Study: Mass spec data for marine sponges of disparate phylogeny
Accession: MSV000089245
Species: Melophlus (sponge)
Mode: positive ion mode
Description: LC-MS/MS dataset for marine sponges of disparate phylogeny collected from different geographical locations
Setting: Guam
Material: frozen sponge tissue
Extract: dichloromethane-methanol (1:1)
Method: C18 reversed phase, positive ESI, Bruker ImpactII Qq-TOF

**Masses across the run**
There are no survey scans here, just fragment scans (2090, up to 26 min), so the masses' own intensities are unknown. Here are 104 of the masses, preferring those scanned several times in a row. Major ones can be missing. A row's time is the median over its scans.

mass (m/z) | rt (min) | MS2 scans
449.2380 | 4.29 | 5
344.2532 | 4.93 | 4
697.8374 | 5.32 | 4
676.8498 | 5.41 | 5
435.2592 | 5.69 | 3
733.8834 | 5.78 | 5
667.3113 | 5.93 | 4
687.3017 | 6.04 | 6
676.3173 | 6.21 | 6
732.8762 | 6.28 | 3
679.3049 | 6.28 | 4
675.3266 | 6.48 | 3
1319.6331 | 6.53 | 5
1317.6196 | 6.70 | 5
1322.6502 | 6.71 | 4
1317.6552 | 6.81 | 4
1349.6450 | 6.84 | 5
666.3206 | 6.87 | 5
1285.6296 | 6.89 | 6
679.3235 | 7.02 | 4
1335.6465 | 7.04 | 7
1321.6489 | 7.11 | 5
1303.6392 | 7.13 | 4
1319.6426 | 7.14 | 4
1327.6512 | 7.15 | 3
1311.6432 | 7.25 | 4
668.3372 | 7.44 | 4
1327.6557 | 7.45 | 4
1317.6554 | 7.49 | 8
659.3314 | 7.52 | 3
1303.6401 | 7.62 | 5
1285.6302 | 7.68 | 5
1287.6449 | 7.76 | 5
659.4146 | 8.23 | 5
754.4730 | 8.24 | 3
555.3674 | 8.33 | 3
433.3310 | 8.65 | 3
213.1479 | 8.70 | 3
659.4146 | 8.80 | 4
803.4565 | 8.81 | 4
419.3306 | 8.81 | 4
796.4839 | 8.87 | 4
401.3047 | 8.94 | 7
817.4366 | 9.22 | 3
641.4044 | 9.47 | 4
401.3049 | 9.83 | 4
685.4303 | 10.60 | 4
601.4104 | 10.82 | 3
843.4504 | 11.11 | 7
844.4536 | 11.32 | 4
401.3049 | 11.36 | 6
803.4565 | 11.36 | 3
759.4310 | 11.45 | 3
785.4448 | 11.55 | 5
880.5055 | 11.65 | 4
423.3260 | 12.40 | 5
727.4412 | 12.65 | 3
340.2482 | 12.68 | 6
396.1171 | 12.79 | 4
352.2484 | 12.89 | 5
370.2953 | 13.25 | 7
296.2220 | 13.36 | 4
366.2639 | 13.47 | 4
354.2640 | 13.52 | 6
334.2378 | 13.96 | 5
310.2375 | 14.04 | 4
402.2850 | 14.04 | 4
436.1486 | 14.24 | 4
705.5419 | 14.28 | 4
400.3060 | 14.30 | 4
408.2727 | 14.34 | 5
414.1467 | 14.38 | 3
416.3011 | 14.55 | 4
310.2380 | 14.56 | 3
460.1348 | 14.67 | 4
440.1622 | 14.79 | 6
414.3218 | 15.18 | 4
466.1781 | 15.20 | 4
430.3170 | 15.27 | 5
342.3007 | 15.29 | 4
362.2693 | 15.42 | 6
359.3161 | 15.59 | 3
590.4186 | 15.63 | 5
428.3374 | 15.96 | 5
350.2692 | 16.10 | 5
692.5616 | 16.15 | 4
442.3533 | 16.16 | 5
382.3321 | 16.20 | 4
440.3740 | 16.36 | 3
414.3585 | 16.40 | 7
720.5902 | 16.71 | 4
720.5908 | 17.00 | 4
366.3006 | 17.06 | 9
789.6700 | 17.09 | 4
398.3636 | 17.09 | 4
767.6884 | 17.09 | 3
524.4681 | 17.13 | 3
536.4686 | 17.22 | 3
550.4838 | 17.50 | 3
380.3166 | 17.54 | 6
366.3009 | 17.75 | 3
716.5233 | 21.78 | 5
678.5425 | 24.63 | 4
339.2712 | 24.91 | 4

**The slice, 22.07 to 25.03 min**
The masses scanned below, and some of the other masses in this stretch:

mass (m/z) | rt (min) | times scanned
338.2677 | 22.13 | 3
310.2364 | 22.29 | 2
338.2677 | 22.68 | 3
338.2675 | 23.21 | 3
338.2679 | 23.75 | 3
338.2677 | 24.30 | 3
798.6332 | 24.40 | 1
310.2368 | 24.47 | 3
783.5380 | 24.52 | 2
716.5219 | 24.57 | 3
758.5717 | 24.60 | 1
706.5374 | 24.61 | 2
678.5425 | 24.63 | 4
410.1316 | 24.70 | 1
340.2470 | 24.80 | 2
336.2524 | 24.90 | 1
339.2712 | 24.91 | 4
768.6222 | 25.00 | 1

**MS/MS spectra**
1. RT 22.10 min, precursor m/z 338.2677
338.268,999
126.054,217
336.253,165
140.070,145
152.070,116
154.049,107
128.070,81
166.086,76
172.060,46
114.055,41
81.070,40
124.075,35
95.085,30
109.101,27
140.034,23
Level 3: C20H35NO3 | [M+H]+ | CCCCCCCCCCCCCC(=O)c1c(O)c(C)n(C)c1O or isomer Chain, branch and double-bond positions are not determined.
Peak assignments: 338.268 precursor | 166.086 C9H12NO2+ | 154.049 C7H8NO3+ | 152.070 C8H10NO2+ | 140.070 C7H10NO2+ | 140.034 C6H6NO3+ | 128.070 C6H10NO2+ | 124.075 C7H10NO+ | 114.055 C5H8NO2+ | 109.101 C8H13+ | 95.085 C7H11+ | 81.070 C6H9+

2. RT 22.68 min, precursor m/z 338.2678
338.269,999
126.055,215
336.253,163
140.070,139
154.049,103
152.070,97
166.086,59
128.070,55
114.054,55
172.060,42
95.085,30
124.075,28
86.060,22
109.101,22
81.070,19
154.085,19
C20H35NO3, [M+H]+: CCCCCCCCCCCCCC(=O)c1c(O)c(C)n(C)c1O or an isomer (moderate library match). Branching and double-bond position are not determined by this spectrum.
Peak assignments: 338.269 precursor | 166.086 C9H12NO2+ | 154.085 C8H12NO2+ | 154.049 C7H8NO3+ | 152.070 C8H10NO2+ | 140.070 C7H10NO2+ | 128.070 C6H10NO2+ | 124.075 C7H10NO+ | 114.054 C5H8NO2+ | 109.101 C8H13+ | 95.085 C7H11+ | 86.060 C4H8NO+ | 81.070 C6H9+

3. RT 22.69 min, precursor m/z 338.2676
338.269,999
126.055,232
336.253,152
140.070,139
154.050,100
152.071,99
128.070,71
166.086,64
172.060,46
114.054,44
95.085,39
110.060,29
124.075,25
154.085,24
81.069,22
Level 3: C20H35NO3 | [M+H]+ | CCCCCCCCCCCCCC(=O)c1c(O)c(C)n(C)c1O or isomer Chain, branch and double-bond positions are not determined.
Peak assignments: 338.269 precursor | 166.086 C9H12NO2+ | 154.085 C8H12NO2+ | 154.050 C7H8NO3+ | 152.071 C8H10NO2+ | 140.070 C7H10NO2+ | 128.070 C6H10NO2+ | 124.075 C7H10NO+ | 114.054 C5H8NO2+ | 110.060 C6H8NO+ | 95.085 C7H11+ | 81.069 C6H9+

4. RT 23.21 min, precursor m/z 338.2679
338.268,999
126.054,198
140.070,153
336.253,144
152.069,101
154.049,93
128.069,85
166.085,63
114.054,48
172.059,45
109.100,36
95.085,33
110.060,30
Likely CCCCCCCCCCCCCC(=O)c1c(O)c(C)n(C)c1O or a close isomer (C20H35NO3, [M+H]+). (p = 0.75).
Chance of each structure for C20H35NO3 [M+H]+: CCCCCCCCCCCCCC(=O)c1c(O)c(C)n(C)c1O, p=0.19 | CC(C)CCCCCCCCCCC(O)=C1C(=O)C(C)N(C)C1=O (in silico), p=0.07 | 3-(1-hydroxypentadecylidene)-1-methylpyrrolidine-2,4-dione, CCCCCCCCCCCCCCC(O)=C1C(=O)CN(C)C1=O, p=0.05 | CCC(C)CCCCCCCCCCC(O)=C1C(=O)CN(C)C1=O, p=0.04 | other, p=0.65
Peak assignments: 338.268 precursor | 166.085 C9H12NO2+ | 154.049 C7H8NO3+ | 152.069 C8H10NO2+ | 140.070 C7H10NO2+ | 128.069 C6H10NO2+ | 114.054 C5H8NO2+ | 110.060 C6H8NO+ | 109.100 C8H13+ | 95.085 C7H11+

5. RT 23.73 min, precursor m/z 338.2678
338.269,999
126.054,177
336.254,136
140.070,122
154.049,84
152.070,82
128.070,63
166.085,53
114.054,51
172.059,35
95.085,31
Likely CCCCCCCCCCCCCC(=O)c1c(O)c(C)n(C)c1O or a close isomer (C20H35NO3, [M+H]+). (p = 0.75).
Chance of each structure for C20H35NO3 [M+H]+: CCCCCCCCCCCCCC(=O)c1c(O)c(C)n(C)c1O, p=0.19 | CC(C)CCCCCCCCCCC(O)=C1C(=O)C(C)N(C)C1=O (in silico), p=0.07 | 3-(1-hydroxypentadecylidene)-1-methylpyrrolidine-2,4-dione, CCCCCCCCCCCCCCC(O)=C1C(=O)CN(C)C1=O, p=0.05 | CCC(C)CCCCCCCCCCC(O)=C1C(=O)CN(C)C1=O, p=0.04 | other, p=0.65
Peak assignments: 338.269 precursor | 166.085 C9H12NO2+ | 154.049 C7H8NO3+ | 152.070 C8H10NO2+ | 140.070 C7H10NO2+ | 128.070 C6H10NO2+ | 114.054 C5H8NO2+ | 95.085 C7H11+

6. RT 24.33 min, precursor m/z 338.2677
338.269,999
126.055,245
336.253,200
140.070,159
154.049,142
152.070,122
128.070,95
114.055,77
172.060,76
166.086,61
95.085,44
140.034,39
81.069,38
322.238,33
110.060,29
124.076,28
Likely CCCCCCCCCCCCCC(=O)c1c(O)c(C)n(C)c1O or a close isomer (C20H35NO3, [M+H]+). (p = 0.74).
Chance of each structure for C20H35NO3 [M+H]+: CCCCCCCCCCCCCC(=O)c1c(O)c(C)n(C)c1O, p=0.18 | CC(C)CCCCCCCCCCC(O)=C1C(=O)C(C)N(C)C1=O (in silico), p=0.07 | 3-(1-hydroxypentadecylidene)-1-methylpyrrolidine-2,4-dione, CCCCCCCCCCCCCCC(O)=C1C(=O)CN(C)C1=O, p=0.05 | CCC(C)CCCCCCCCCCC(O)=C1C(=O)CN(C)C1=O, p=0.04 | other, p=0.66
Peak assignments: 338.269 precursor | 322.238 C19H32NO3+ | 166.086 C9H12NO2+ | 154.049 C7H8NO3+ | 152.070 C8H10NO2+ | 140.070 C7H10NO2+ | 140.034 C6H6NO3+ | 128.070 C6H10NO2+ | 124.076 C7H10NO+ | 114.055 C5H8NO2+ | 110.060 C6H8NO+ | 95.085 C7H11+ | 81.069 C6H9+

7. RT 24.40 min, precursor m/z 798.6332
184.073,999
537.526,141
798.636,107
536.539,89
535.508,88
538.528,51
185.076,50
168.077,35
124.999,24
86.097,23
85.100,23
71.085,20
Lipid: PC O-38:3 (C46H88NO7P, [M+H]+).
Peak assignments: 798.636 precursor | 537.526 C35H69O3+ | 536.539 C35H70NO2+ | 535.508 C35H67O3+ | 184.073 C5H15NO4P+

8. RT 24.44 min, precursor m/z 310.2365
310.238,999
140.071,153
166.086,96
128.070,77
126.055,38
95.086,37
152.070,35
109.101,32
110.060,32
C18H31NO3, [M+H]+: CCCCCCCCCCCC(=O)c1c(O)c(C)n(C)c1O or an isomer (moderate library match). Chain, branch and double-bond positions are not determined.
Peak assignments: 310.238 precursor | 166.086 C9H12NO2+ | 152.070 C8H10NO2+ | 140.071 C7H10NO2+ | 128.070 C6H10NO2+ | 110.060 C6H8NO+ | 109.101 C8H13+ | 95.086 C7H11+

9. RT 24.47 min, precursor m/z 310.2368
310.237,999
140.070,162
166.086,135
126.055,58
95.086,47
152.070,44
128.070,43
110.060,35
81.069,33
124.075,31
[M+H]+ of C18H31NO3; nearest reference C(CCCC)CCCCCCC(=O)c1c(O)c(C)n(C)c1O, or a close isomer. The spectrum does not place double bonds or branches.
Peak assignments: 310.237 precursor | 166.086 C9H12NO2+ | 152.070 C8H10NO2+ | 140.070 C7H10NO2+ | 128.070 C6H10NO2+ | 124.075 C7H10NO+ | 110.060 C6H8NO+ | 95.086 C7H11+ | 81.069 C6H9+

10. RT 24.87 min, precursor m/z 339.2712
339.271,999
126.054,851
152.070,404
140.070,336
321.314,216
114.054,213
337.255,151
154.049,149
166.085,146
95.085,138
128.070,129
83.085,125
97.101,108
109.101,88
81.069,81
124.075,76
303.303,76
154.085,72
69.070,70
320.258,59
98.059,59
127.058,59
Tentatively CCCCCCCCCCCCCC(=O)c1c(O)c(C)n(C)c1O or a related isomer (C20H35NO3, [M+H]+). (p = 0.54) Class: Organooxygen compounds. The selected precursor is its M+1 isotope peak.

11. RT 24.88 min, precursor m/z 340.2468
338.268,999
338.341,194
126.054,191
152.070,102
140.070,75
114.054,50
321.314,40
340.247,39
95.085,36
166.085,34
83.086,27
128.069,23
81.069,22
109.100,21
Ion formula probably C19H34NO4+. Much of the strong signal is not assigned to this ion.

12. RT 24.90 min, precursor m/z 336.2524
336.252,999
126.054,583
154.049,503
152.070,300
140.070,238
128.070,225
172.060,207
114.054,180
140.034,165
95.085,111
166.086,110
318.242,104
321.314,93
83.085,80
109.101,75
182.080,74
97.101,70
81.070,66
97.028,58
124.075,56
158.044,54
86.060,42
Likely formula C20H33NO3 ([M+H]+, ion C20H34NO3+). (p = 0.75).
Peak assignments: 336.252 precursor | 318.242 C20H32NO2+ | 182.080 C9H12NO3+ | 166.086 C9H12NO2+ | 154.049 C7H8NO3+ | 152.070 C8H10NO2+ | 140.070 C7H10NO2+ | 140.034 C6H6NO3+ | 128.070 C6H10NO2+ | 124.075 C7H10NO+ | 114.054 C5H8NO2+ | 109.101 C8H13+ | 97.101 C7H13+ | 97.028 C5H5O2+ | 95.085 C7H11+ | 86.060 C4H8NO+ | 83.085 C6H11+ | 81.070 C6H9+

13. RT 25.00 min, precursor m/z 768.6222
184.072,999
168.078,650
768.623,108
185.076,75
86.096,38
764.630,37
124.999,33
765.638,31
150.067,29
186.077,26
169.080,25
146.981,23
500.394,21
Ion formula probably C45H87NO6P+.
Peak assignments: 768.623 precursor | 184.072 C5H15NO4P+ | 168.078 C5H15NO3P+

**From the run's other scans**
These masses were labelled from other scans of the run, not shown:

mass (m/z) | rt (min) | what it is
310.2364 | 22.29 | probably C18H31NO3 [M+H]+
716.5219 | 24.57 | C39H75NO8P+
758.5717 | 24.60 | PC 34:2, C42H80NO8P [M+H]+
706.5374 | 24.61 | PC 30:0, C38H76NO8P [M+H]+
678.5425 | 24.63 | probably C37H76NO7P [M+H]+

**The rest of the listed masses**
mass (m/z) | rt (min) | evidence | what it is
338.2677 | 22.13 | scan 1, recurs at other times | tentatively CCCCCCCCCCCCCC(=O)c1c(O)c(C)n(C)c1O or an isomer, C20H35NO3 [M+H]+ (perhaps background, or a peak's tail)
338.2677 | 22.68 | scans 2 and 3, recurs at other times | tentatively CCCCCCCCCCCCCC(=O)c1c(O)c(C)n(C)c1O or an isomer, C20H35NO3 [M+H]+ (perhaps background, or a peak's tail)
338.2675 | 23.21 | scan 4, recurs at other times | likely CCCCCCCCCCCCCC(=O)c1c(O)c(C)n(C)c1O or an isomer, C20H35NO3 [M+H]+ (perhaps background, or a peak's tail)
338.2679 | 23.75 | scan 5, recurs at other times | likely CCCCCCCCCCCCCC(=O)c1c(O)c(C)n(C)c1O or an isomer, C20H35NO3 [M+H]+ (perhaps background, or a peak's tail)
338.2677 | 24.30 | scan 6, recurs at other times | likely CCCCCCCCCCCCCC(=O)c1c(O)c(C)n(C)c1O or an isomer, C20H35NO3 [M+H]+ (perhaps background, or a peak's tail)
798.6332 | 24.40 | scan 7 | PC O-38:3, C46H88NO7P [M+H]+
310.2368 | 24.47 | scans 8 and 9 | tentatively CCCCCCCCCCCC(=O)c1c(O)c(C)n(C)c1O or an isomer, C18H31NO3 [M+H]+
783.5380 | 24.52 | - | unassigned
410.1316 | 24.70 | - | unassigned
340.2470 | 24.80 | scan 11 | tentatively C19H34NO4+ (the spectrum may be mixed)
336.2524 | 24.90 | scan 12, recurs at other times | probably C20H33NO3 [M+H]+ (perhaps background, or a peak's tail)
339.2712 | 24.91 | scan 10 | perhaps an isotope peak of C20H36NO3+
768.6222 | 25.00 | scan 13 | tentatively C45H87NO6P+